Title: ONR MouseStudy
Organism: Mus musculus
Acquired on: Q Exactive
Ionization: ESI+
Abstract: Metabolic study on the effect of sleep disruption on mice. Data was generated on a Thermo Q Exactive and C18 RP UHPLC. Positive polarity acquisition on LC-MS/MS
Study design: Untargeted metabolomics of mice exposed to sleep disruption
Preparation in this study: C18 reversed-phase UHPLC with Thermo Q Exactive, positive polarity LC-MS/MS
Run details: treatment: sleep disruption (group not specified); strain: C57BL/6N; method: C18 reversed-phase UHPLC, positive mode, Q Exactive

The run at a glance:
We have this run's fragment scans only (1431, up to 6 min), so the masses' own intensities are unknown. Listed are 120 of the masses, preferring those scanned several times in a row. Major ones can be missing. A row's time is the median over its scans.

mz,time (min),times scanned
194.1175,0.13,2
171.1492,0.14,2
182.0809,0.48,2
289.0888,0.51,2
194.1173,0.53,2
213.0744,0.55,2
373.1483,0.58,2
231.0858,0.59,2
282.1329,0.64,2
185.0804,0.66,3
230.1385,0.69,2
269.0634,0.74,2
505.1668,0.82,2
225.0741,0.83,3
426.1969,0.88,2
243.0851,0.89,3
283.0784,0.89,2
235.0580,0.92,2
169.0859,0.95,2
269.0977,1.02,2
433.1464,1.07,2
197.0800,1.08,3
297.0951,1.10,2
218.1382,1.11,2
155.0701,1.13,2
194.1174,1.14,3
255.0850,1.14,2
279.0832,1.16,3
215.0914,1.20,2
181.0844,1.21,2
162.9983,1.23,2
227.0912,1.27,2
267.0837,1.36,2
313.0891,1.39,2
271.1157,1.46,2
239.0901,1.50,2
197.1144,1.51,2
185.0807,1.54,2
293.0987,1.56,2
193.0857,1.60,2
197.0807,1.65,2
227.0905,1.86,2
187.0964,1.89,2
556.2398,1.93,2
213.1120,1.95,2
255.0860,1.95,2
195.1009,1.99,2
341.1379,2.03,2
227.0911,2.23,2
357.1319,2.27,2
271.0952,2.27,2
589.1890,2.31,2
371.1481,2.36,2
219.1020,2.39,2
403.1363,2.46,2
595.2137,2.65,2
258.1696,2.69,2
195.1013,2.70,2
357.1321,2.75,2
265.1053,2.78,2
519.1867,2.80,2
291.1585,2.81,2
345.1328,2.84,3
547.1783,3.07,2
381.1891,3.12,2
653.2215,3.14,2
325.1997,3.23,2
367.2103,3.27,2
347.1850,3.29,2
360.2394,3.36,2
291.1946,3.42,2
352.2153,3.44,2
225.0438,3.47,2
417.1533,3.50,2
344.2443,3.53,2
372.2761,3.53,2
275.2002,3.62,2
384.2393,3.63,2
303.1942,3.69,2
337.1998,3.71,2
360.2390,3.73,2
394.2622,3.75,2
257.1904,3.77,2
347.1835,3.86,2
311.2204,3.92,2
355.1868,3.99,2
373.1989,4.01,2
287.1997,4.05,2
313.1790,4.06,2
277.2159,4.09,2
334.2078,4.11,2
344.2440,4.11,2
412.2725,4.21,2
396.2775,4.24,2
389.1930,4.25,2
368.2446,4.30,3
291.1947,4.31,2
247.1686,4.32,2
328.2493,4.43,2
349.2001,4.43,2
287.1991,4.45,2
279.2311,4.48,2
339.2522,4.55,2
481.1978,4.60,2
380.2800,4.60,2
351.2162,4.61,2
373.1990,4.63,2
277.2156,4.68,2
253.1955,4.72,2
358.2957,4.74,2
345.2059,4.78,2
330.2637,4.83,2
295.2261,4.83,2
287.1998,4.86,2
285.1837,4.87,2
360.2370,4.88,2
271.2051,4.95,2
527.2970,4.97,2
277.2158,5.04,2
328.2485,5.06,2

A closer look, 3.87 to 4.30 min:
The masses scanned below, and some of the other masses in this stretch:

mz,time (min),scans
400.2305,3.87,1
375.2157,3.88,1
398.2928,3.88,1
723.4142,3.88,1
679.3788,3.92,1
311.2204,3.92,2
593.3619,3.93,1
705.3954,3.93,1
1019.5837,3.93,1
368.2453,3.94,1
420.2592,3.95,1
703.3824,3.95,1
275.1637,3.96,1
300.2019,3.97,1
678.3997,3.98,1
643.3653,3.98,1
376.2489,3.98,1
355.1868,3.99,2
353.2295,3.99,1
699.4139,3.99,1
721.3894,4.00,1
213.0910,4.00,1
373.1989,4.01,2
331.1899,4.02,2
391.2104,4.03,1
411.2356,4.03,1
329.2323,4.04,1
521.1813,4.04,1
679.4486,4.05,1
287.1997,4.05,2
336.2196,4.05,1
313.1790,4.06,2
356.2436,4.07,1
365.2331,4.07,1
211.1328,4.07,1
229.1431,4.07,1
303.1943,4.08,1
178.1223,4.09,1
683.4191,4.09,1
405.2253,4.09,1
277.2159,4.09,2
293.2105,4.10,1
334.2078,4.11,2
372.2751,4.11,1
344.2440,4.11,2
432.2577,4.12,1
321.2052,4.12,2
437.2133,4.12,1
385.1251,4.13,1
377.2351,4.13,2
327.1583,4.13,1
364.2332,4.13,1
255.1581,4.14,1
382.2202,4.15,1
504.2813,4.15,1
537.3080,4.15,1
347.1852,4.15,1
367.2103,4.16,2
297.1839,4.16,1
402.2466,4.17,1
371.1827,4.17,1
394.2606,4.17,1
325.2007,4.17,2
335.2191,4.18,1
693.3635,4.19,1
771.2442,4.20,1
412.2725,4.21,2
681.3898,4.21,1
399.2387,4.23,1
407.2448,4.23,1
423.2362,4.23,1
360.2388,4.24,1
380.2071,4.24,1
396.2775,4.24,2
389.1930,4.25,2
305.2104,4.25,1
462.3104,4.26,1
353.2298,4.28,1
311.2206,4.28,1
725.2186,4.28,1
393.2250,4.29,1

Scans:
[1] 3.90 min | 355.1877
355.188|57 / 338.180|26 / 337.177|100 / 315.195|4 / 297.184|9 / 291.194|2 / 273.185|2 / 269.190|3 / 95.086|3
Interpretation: Composition C20H28NaO4+; not identified further. (p = 0.99).
Annotated peaks:
- 297.184 = C20H25O2+
- 337.177 = C20H26NaO3+ (H2O lost)
- 355.188 = C20H28NaO4+ (precursor)

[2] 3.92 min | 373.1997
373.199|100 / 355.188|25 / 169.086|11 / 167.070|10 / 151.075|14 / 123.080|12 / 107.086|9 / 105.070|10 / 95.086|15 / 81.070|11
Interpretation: Ion C20H30NaO5+, likely [M+Na]+ of C20H30O5; structure open. A better scan would help confirm this. (p = 0.81).
Annotated peaks:
- 81.070 = C6H9+
- 95.086 = C7H11+
- 105.070 = C8H9+
- 107.086 = C8H11+
- 123.080 = C8H11O+
- 151.075 = C9H11O2+
- 167.070 = C9H11O3+
- 169.086 = C9H13O3+
- 355.188 = C20H28NaO4+ (H2O lost)
- 373.199 = C20H30NaO5+ (precursor)

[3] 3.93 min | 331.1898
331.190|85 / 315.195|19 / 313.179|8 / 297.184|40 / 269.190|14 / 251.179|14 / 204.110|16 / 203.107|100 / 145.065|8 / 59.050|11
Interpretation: Composition C20H27O4+; not identified further. (p = 1.00). Likely class: Prenol lipids.
Annotated peaks:
- 59.050 = C3H7O+
- 145.065 = C10H9O+ (C10H18O3 lost)
- 203.107 = C13H15O2+ (C7H12O2 lost)
- 251.179 = C19H23+ (CH4O4 lost)
- 269.190 = C19H25O+ (CH2O3 lost)
- 313.179 = C20H25O3+ (H2O lost)
- 331.190 = C20H27O4+ (precursor)

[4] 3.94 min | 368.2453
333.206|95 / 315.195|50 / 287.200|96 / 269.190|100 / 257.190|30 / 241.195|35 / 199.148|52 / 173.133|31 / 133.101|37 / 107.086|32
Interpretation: Ion C20H34NO5+, likely [M+NH4]+ of C20H30O5; structure open. (p = 0.98).
Annotated peaks:
- 107.086 = C8H11+
- 133.101 = C10H13+
- 173.133 = C13H17+ (C7H17NO5 lost)
- 199.148 = C15H19+
- 241.195 = C18H25+
- 257.190 = C18H25O+
- 269.190 = C19H25O+
- 287.200 = C19H27O2+
- 315.195 = C20H27O3+ (2 H2O + NH3 lost)
- 333.206 = C20H29O4+ (H2O + NH3 lost)

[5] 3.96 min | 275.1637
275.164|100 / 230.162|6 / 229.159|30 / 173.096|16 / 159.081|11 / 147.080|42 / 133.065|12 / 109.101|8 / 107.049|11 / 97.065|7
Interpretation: Composition C17H23O3+; not identified further. (p = 1.00). Likely class: Prenol lipids. Possibly formed in the source.
Annotated peaks:
- 97.065 = C6H9O+ (C11H14O2 lost)
- 107.049 = C7H7O+ (C10H16O2 lost)
- 109.101 = C8H13+ (C9H10O3 lost)
- 133.065 = C9H9O+ (C8H14O2 lost)
- 147.080 = C10H11O+ (C7H12O2 lost)
- 159.081 = C11H11O+ (C6H12O2 lost)
- 173.096 = C12H13O+ (C5H10O2 lost)
- 229.159 = C16H21O+ (CH2O2 lost)
- 275.164 = C17H23O3+ (precursor)

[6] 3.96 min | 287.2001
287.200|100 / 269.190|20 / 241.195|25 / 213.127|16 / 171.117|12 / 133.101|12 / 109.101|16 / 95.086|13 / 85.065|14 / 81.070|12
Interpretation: Composition C19H27O2+; not identified further. (p = 1.00).
Annotated peaks:
- 81.070 = C6H9+
- 85.065 = C5H9O+
- 95.086 = C7H11+ (C12H16O2 lost)
- 109.101 = C8H13+ (C11H14O2 lost)
- 133.101 = C10H13+ (C9H14O2 lost)
- 171.117 = C13H15+ (C6H12O2 lost)
- 213.127 = C15H17O+ (C4H10O lost)
- 241.195 = C18H25+ (CH2O2 lost)
- 269.190 = C19H25O+ (H2O lost)
- 287.200 = C19H27O2+ (precursor)

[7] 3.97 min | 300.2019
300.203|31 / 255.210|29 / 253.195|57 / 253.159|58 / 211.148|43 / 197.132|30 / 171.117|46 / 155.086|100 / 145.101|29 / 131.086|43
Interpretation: Tentative composition C13H26N5O3+. This spectrum alone may not be enough to confirm it.

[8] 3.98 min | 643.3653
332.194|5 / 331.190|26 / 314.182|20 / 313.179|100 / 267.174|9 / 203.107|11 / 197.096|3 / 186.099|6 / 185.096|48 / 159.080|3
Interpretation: Unassigned.

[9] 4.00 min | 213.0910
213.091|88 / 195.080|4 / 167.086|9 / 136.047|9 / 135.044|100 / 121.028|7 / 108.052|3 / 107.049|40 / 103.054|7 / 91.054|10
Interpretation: Composition C14H13O2+; not identified further. (p = 1.00). Likely class: Stilbenes.
Annotated peaks:
- 91.054 = C7H7+ (C7H6O2 lost)
- 103.054 = C8H7+ (C6H6O2 lost)
- 107.049 = C7H7O+ (C7H6O lost)
- 121.028 = C7H5O2+ (C7H8 lost)
- 135.044 = C8H7O2+ (C6H6 lost)
- 167.086 = C13H11+ (CH2O2 lost)
- 195.080 = C14H11O+ (H2O lost)
- 213.091 = C14H13O2+ (precursor)

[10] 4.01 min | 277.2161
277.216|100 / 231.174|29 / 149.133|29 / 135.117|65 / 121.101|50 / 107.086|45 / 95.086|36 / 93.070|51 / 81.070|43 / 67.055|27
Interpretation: Composition C18H29O2+; not identified further. (p = 1.00).
Annotated peaks:
- 67.055 = C5H7+
- 81.070 = C6H9+ (C12H20O2 lost)
- 93.070 = C7H9+ (C11H20O2 lost)
- 95.086 = C7H11+ (C11H18O2 lost)
- 107.086 = C8H11+ (C10H18O2 lost)
- 121.101 = C9H13+ (C9H16O2 lost)
- 135.117 = C10H15+ (C8H14O2 lost)
- 149.133 = C11H17+ (C7H12O2 lost)
- 231.174 = C16H23O+ (C2H6O lost)
- 277.216 = C18H29O2+ (precursor)

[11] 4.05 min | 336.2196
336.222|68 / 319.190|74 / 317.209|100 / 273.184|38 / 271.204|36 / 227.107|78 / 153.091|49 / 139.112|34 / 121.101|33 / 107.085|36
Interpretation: Fragments with one fitting formula: 121.101 C9H13+, 107.085 C8H11+.

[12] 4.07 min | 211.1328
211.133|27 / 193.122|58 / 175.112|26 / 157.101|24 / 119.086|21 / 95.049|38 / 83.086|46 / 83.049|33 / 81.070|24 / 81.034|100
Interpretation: Composition C12H19O3+; not identified further. (p = 1.00).
Annotated peaks:
- 81.034 = C5H5O+ (C7H14O2 lost)
- 81.070 = C6H9+ (C6H10O3 lost)
- 83.049 = C5H7O+ (C7H12O2 lost)
- 83.086 = C6H11+ (C6H8O3 lost)
- 95.049 = C6H7O+ (C6H12O2 lost)
- 119.086 = C9H11+ (C3H8O3 lost)
- 157.101 = C12H13+ (3 H2O lost)
- 175.112 = C12H15O+ (2 H2O lost)
- 193.122 = C12H17O2+ (H2O lost)
- 211.133 = C12H19O3+ (precursor)

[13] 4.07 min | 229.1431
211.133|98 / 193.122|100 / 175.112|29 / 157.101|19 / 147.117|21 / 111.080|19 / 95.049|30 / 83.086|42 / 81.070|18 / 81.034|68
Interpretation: Composition C12H21O4+; not identified further. (p = 1.00).
Annotated peaks:
- 81.034 = C5H5O+ (C7H16O3 lost)
- 81.070 = C6H9+ (C6H12O4 lost)
- 83.086 = C6H11+ (C6H10O4 lost)
- 95.049 = C6H7O+ (C6H14O3 lost)
- 111.080 = C7H11O+ (C5H10O3 lost)
- 147.117 = C11H15+
- 157.101 = C12H13+
- 175.112 = C12H15O+ (3 H2O lost)
- 193.122 = C12H17O2+ (2 H2O lost)
- 211.133 = C12H19O3+ (H2O lost)

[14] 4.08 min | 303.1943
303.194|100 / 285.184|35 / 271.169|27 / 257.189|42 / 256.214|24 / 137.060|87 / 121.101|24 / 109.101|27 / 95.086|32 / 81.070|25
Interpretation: Composition C19H27O3+; not identified further. (p = 0.99).
Annotated peaks:
- 81.070 = C6H9+
- 95.086 = C7H11+
- 109.101 = C8H13+ (C11H14O3 lost)
- 121.101 = C9H13+ (C10H14O3 lost)
- 137.060 = C8H9O2+ (C11H18O lost)
- 257.189 = C18H25O+ (CH2O2 lost)
- 271.169 = C18H23O2+ (CH4O lost)
- 285.184 = C19H25O2+ (H2O lost)
- 303.194 = C19H27O3+ (precursor)

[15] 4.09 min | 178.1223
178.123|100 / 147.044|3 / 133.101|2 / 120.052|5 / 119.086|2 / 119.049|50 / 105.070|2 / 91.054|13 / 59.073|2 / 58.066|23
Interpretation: Composition C11H16NO+; not identified further. (p = 1.00).
Structure candidates for C11H16NO [M]+, most likely first:
- (2-formylphenyl)methyl-trimethylazanium, C[N+](C)(C)Cc1ccccc1C=O: 0.16
- trimethyl(phenacyl)azanium, C[N+](C)(C)CC(=O)c1ccccc1: 0.09
- (3-formylphenyl)methyl-trimethylazanium, C[N+](C)(C)Cc1cccc(C=O)c1: 0.06
- not listed: 0.69
Annotated peaks:
- 58.066 = C3H8N+ (C8H8O lost)
- 91.054 = C7H7+ (C4H9NO lost)
- 119.049 = C8H7O+ (C3H9N lost)
- 133.101 = C10H13+ (CH3NO lost)
- 178.123 = C11H16NO+ (precursor)

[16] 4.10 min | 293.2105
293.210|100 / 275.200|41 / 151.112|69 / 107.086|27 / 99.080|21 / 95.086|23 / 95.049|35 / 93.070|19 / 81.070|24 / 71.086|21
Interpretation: Composition C18H29O3+; not identified further. (p = 1.00).
Annotated peaks:
- 71.086 = C5H11+
- 81.070 = C6H9+
- 93.070 = C7H9+
- 95.049 = C6H7O+ (C12H22O2 lost)
- 95.086 = C7H11+ (C11H18O3 lost)
- 99.080 = C6H11O+ (C12H18O2 lost)
- 107.086 = C8H11+ (C10H18O3 lost)
- 151.112 = C10H15O+ (C8H14O2 lost)
- 275.200 = C18H27O2+ (H2O lost)
- 293.210 = C18H29O3+ (precursor)

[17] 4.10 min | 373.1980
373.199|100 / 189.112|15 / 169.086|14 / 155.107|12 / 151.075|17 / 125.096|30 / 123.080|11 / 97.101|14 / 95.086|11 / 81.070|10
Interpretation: Tentative composition C20H30NaO5+. (p = 0.61).
Annotated peaks:
- 81.070 = C6H9+
- 95.086 = C7H11+
- 97.101 = C7H13+
- 123.080 = C8H11O+
- 125.096 = C8H13O+
- 151.075 = C9H11O2+
- 155.107 = C9H15O2+
- 169.086 = C9H13O3+
- 189.112 = C9H17O4+ (C11H13NaO lost)
- 373.199 = C20H30NaO5+ (precursor)

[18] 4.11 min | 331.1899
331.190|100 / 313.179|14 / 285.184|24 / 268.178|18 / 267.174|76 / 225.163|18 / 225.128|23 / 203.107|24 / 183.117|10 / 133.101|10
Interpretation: Composition C20H27O4+; not identified further. (p = 1.00).
Annotated peaks:
- 133.101 = C10H13+ (C10H14O4 lost)
- 183.117 = C14H15+ (C6H12O4 lost)
- 203.107 = C13H15O2+ (C7H12O2 lost)
- 225.128 = C16H17O+ (C4H10O3 lost)
- 225.163 = C17H21+ (C3H6O4 lost)
- 267.174 = C19H23O+ (CH2O2 + H2O lost)
- 285.184 = C19H25O2+ (CH2O2 lost)
- 313.179 = C20H25O3+ (H2O lost)
- 331.190 = C20H27O4+ (precursor)

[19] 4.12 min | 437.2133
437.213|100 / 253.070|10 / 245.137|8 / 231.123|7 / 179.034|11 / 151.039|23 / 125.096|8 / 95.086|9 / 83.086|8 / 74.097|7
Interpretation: Fragments with one fitting formula: 125.096 C8H13O+, 95.086 C7H11+, 83.086 C6H11+, 74.097 C4H12N+.

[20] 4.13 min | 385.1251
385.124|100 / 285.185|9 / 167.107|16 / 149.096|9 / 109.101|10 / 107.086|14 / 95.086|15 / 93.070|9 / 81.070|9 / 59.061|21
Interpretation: Ion C19H22NaO7+, likely [M+Na]+ of C19H22O7; structure open. (p = 0.91).
Annotated peaks:
- 81.070 = C6H9+
- 93.070 = C7H9+
- 95.086 = C7H11+
- 107.086 = C8H11+
- 109.101 = C8H13+
- 149.096 = C10H13O+
- 167.107 = C10H15O2+
- 385.124 = C19H22NaO7+ (precursor)

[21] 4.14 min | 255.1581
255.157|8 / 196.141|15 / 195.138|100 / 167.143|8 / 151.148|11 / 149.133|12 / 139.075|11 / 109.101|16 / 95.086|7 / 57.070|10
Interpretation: Composition C14H23O4+; not identified further. (p = 0.99).
Annotated peaks:
- 57.070 = C4H9+ (C10H14O4 lost)
- 95.086 = C7H11+ (C7H12O4 lost)
- 109.101 = C8H13+ (C6H10O4 lost)
- 139.075 = C8H11O2+ (C6H12O2 lost)
- 149.133 = C11H17+ (C3H6O4 lost)
- 151.148 = C11H19+ (C3H4O4 lost)
- 167.143 = C11H19O+ (C3H4O3 lost)
- 195.138 = C12H19O2+ (C2H4O2 lost)
- 255.157 = C14H23O4+ (precursor)

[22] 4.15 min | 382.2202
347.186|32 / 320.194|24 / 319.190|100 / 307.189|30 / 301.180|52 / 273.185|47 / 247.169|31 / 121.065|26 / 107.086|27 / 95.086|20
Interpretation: Ranked ion formulas (unconfirmed): C20H32NO6+ 0.56. Top candidate: [M+NH4]+ of C20H28O6. Assuming C20H32NO6+: fragments: 347.186 C20H27O5+, 319.190 C19H27O4+, 307.189 C18H27O4+, 301.180 C19H25O3+, 273.185 C18H25O2+, 247.169 C16H23O2+, 121.065 C8H9O+, 107.086 C8H11+, 95.086 C7H11+. Mass differences fit C2H5NO2 to 307.189.

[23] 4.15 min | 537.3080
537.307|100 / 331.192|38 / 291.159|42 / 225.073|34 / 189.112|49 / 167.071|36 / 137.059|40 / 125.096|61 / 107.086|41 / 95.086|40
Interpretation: Fragments with one fitting formula: 107.086 C8H11+, 95.086 C7H11+.

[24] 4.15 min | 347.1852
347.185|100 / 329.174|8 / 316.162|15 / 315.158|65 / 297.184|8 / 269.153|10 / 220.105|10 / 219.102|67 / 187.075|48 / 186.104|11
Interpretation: Composition C20H27O5+; not identified further. (p = 1.00).
Annotated peaks:
- 186.104 = C13H14O+•
- 187.075 = C12H11O2+ (C8H16O3 lost)
- 219.102 = C13H15O3+ (C7H12O2 lost)
- 269.153 = C18H21O2+ (C2H6O3 lost)
- 315.158 = C19H23O4+ (CH4O lost)
- 329.174 = C20H25O4+ (H2O lost)
- 347.185 = C20H27O5+ (precursor)

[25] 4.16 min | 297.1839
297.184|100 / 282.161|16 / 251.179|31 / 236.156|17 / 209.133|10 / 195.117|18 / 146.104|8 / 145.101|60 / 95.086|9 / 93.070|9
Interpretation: Composition C20H25O2+; not identified further. (p = 1.00). Likely class: Prenol lipids.
Annotated peaks:
- 93.070 = C7H9+
- 95.086 = C7H11+
- 145.101 = C11H13+ (C9H12O2 lost)
- 195.117 = C15H15+ (C5H10O2 lost)
- 209.133 = C16H17+ (C4H8O2 lost)
- 236.156 = C18H20+•
- 251.179 = C19H23+ (CH2O2 lost)
- 282.161 = C19H22O2+•
- 297.184 = C20H25O2+ (precursor)

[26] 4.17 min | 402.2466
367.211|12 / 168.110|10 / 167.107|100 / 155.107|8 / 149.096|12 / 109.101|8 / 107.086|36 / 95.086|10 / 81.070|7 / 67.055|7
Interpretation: Ion C20H36NO7+, likely [M+NH4]+ of C20H32O7; structure open. (p = 0.89).
Annotated peaks:
- 67.055 = C5H7+
- 81.070 = C6H9+
- 95.086 = C7H11+
- 107.086 = C8H11+
- 109.101 = C8H13+
- 149.096 = C10H13O+
- 155.107 = C9H15O2+
- 167.107 = C10H15O2+
- 367.211 = C20H31O6+ (H2O + NH3 lost)

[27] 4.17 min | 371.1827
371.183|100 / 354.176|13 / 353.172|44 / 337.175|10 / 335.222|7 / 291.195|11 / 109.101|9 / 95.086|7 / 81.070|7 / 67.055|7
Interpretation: Ion C20H28NaO5+, likely [M+Na]+ of C20H28O5; structure open. (p = 0.97).
Structure candidates for C20H28O5 [M+Na]+, most likely first:
- CC1=CCCC2(C)OC2CCC(C)(OO)C=C2OC(=O)C(C)=C2CC1: 0.07
- CC1=CC(OO)CC(C)=CC2OC(=O)C(C)=C2CCC2(C)OC2CC1: 0.03
- not listed: 0.90
Annotated peaks:
- 67.055 = C5H7+
- 81.070 = C6H9+
- 95.086 = C7H11+
- 109.101 = C8H13+
- 291.195 = C18H27O3+ (C2HNaO2 lost)
- 353.172 = C20H26NaO4+ (H2O lost)
- 371.183 = C20H28NaO5+ (precursor)

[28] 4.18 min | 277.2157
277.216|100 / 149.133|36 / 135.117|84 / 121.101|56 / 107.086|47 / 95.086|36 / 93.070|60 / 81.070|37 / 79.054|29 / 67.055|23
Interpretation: Composition C18H29O2+; not identified further. (p = 1.00). Likely class: Fatty Acyls.
Annotated peaks:
- 67.055 = C5H7+
- 79.054 = C6H7+ (C12H22O2 lost)
- 81.070 = C6H9+ (C12H20O2 lost)
- 93.070 = C7H9+ (C11H20O2 lost)
- 95.086 = C7H11+ (C11H18O2 lost)
- 107.086 = C8H11+ (C10H18O2 lost)
- 121.101 = C9H13+ (C9H16O2 lost)
- 135.117 = C10H15+ (C8H14O2 lost)
- 149.133 = C11H17+ (C7H12O2 lost)
- 277.216 = C18H29O2+ (precursor)

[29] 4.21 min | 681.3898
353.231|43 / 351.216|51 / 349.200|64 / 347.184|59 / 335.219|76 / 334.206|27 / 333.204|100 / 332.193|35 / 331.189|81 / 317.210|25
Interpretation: No confident match or formula.

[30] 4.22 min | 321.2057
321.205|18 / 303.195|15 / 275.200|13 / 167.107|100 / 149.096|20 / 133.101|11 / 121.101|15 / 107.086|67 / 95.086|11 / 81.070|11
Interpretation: Composition C19H29O4+; not identified further. (p = 0.99).
Annotated peaks:
- 81.070 = C6H9+
- 95.086 = C7H11+
- 107.086 = C8H11+
- 121.101 = C9H13+
- 133.101 = C10H13+ (C9H16O4 lost)
- 149.096 = C10H13O+ (C9H16O3 lost)
- 167.107 = C10H15O2+ (C9H14O2 lost)
- 275.200 = C18H27O2+ (CH2O2 lost)
- 303.195 = C19H27O3+ (H2O lost)
- 321.205 = C19H29O4+ (precursor)

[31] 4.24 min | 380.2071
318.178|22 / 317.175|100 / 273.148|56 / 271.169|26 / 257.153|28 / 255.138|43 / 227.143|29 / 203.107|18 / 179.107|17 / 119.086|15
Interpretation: Ion C20H30NO6+, likely [M+NH4]+ of C20H26O6; structure open. (p = 0.91).
Annotated peaks:
- 119.086 = C9H11+
- 179.107 = C11H15O2+
- 203.107 = C13H15O2+ (C7H15NO4 lost)
- 227.143 = C16H19O+ (C4H11NO5 lost)
- 255.138 = C17H19O2+
- 257.153 = C17H21O2+ (C3H9NO4 lost)
- 271.169 = C18H23O2+ (C2H7NO4 lost)
- 273.148 = C17H21O3+ (C3H9NO3 lost)
- 317.175 = C19H25O4+ (CH5NO2 lost)

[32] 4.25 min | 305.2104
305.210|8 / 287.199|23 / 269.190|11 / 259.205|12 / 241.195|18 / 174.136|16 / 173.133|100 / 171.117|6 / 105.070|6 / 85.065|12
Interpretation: Composition C19H29O3+; not identified further. (p = 1.00).
Annotated peaks:
- 85.065 = C5H9O+
- 105.070 = C8H9+
- 171.117 = C13H15+ (C6H14O3 lost)
- 173.133 = C13H17+ (C6H12O3 lost)
- 241.195 = C18H25+ (CH2O2 + H2O lost)
- 259.205 = C18H27O+ (CH2O2 lost)
- 269.190 = C19H25O+ (2 H2O lost)
- 287.199 = C19H27O2+ (H2O lost)
- 305.210 = C19H29O3+ (precursor)

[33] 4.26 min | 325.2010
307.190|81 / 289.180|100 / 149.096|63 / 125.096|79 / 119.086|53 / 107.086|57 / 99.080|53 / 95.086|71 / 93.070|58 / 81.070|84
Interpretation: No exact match. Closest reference: FA 18:2;O3 ([M+H-2H2O]+ 293.2111), shifted by +31.9898 (+O2). 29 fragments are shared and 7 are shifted. That gives C18H29O5+. Probably two more oxygens; the site is not known. The link is tentative.
Annotated peaks:
- 81.070 = C6H9+
- 93.070 = C7H9+
- 95.086 = C7H11+
- 107.086 = C8H11+
- 119.086 = C9H11+
- 125.096 = C8H13O+
- 149.096 = C10H13O+ (C8H16O4 lost)
- 289.180 = C18H25O3+ (2 H2O lost)
- 307.190 = C18H27O4+ (H2O lost)

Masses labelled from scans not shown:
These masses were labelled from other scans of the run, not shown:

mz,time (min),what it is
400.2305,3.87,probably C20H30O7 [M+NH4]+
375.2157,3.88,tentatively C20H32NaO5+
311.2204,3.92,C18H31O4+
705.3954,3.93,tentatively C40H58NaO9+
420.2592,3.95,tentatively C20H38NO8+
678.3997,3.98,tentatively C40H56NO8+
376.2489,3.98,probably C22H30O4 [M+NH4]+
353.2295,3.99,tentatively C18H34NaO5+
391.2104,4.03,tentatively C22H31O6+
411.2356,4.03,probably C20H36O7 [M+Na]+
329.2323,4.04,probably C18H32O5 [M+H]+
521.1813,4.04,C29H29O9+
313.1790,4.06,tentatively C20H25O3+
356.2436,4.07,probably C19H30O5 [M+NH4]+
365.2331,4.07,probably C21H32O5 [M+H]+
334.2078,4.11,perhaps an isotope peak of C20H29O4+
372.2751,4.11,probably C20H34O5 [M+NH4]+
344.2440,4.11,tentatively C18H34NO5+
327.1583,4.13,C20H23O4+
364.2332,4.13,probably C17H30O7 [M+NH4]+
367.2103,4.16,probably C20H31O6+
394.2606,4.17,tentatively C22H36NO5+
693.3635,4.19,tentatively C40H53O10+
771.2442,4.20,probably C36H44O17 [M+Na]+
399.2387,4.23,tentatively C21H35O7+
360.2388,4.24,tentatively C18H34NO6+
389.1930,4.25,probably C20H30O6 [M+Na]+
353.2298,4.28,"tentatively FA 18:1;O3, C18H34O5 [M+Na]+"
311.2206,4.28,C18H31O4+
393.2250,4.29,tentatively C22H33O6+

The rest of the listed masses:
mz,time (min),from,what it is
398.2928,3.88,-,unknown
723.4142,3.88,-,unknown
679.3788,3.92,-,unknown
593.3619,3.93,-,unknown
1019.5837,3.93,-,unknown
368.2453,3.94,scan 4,probably C20H30O5 [M+NH4]+
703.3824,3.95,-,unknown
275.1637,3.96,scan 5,C17H23O3+
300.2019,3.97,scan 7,tentatively C13H26N5O3+
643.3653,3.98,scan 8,unknown
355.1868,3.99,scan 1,C20H28NaO4+
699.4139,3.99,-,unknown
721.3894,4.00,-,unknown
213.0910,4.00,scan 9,C14H13O2+
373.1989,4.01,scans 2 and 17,probably C20H30O5 [M+Na]+
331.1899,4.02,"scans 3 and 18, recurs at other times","C20H27O4+ (perhaps background, or a peak's tail)"
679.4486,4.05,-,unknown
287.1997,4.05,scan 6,C19H27O2+
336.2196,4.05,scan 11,unknown
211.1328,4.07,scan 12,C12H19O3+
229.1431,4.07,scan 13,C12H21O4+
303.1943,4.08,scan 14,C19H27O3+
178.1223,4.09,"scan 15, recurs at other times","C11H16NO+ (perhaps background, or a peak's tail)"
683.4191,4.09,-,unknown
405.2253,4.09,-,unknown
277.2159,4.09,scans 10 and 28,C18H29O2+
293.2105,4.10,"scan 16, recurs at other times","C18H29O3+ (perhaps background, or a peak's tail)"
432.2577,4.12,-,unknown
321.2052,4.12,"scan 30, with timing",probably [M+H-H2O]+ of the molecule that gives 356.2436 (C19H30O5)
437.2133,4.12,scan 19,unknown
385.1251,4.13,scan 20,probably C19H22O7 [M+Na]+
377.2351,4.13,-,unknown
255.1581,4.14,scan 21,C14H23O4+
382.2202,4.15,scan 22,unknown
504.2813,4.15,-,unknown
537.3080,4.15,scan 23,unknown
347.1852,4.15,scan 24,C20H27O5+
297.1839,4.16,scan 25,C20H25O2+
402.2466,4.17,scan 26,probably C20H32O7 [M+NH4]+
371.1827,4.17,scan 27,probably C20H28O5 [M+Na]+
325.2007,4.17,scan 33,C18H29O5+
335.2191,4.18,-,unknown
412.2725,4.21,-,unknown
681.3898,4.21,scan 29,unknown
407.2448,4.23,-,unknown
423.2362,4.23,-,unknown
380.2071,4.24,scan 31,probably C20H26O6 [M+NH4]+
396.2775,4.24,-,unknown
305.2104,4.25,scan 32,C19H29O3+
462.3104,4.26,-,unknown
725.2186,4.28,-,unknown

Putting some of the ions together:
- At 4.07 min, 2 masses probably come from one molecule, C19H30O5: 356.2436 [M+NH4]+ and 321.2052 [M+H-H2O]+.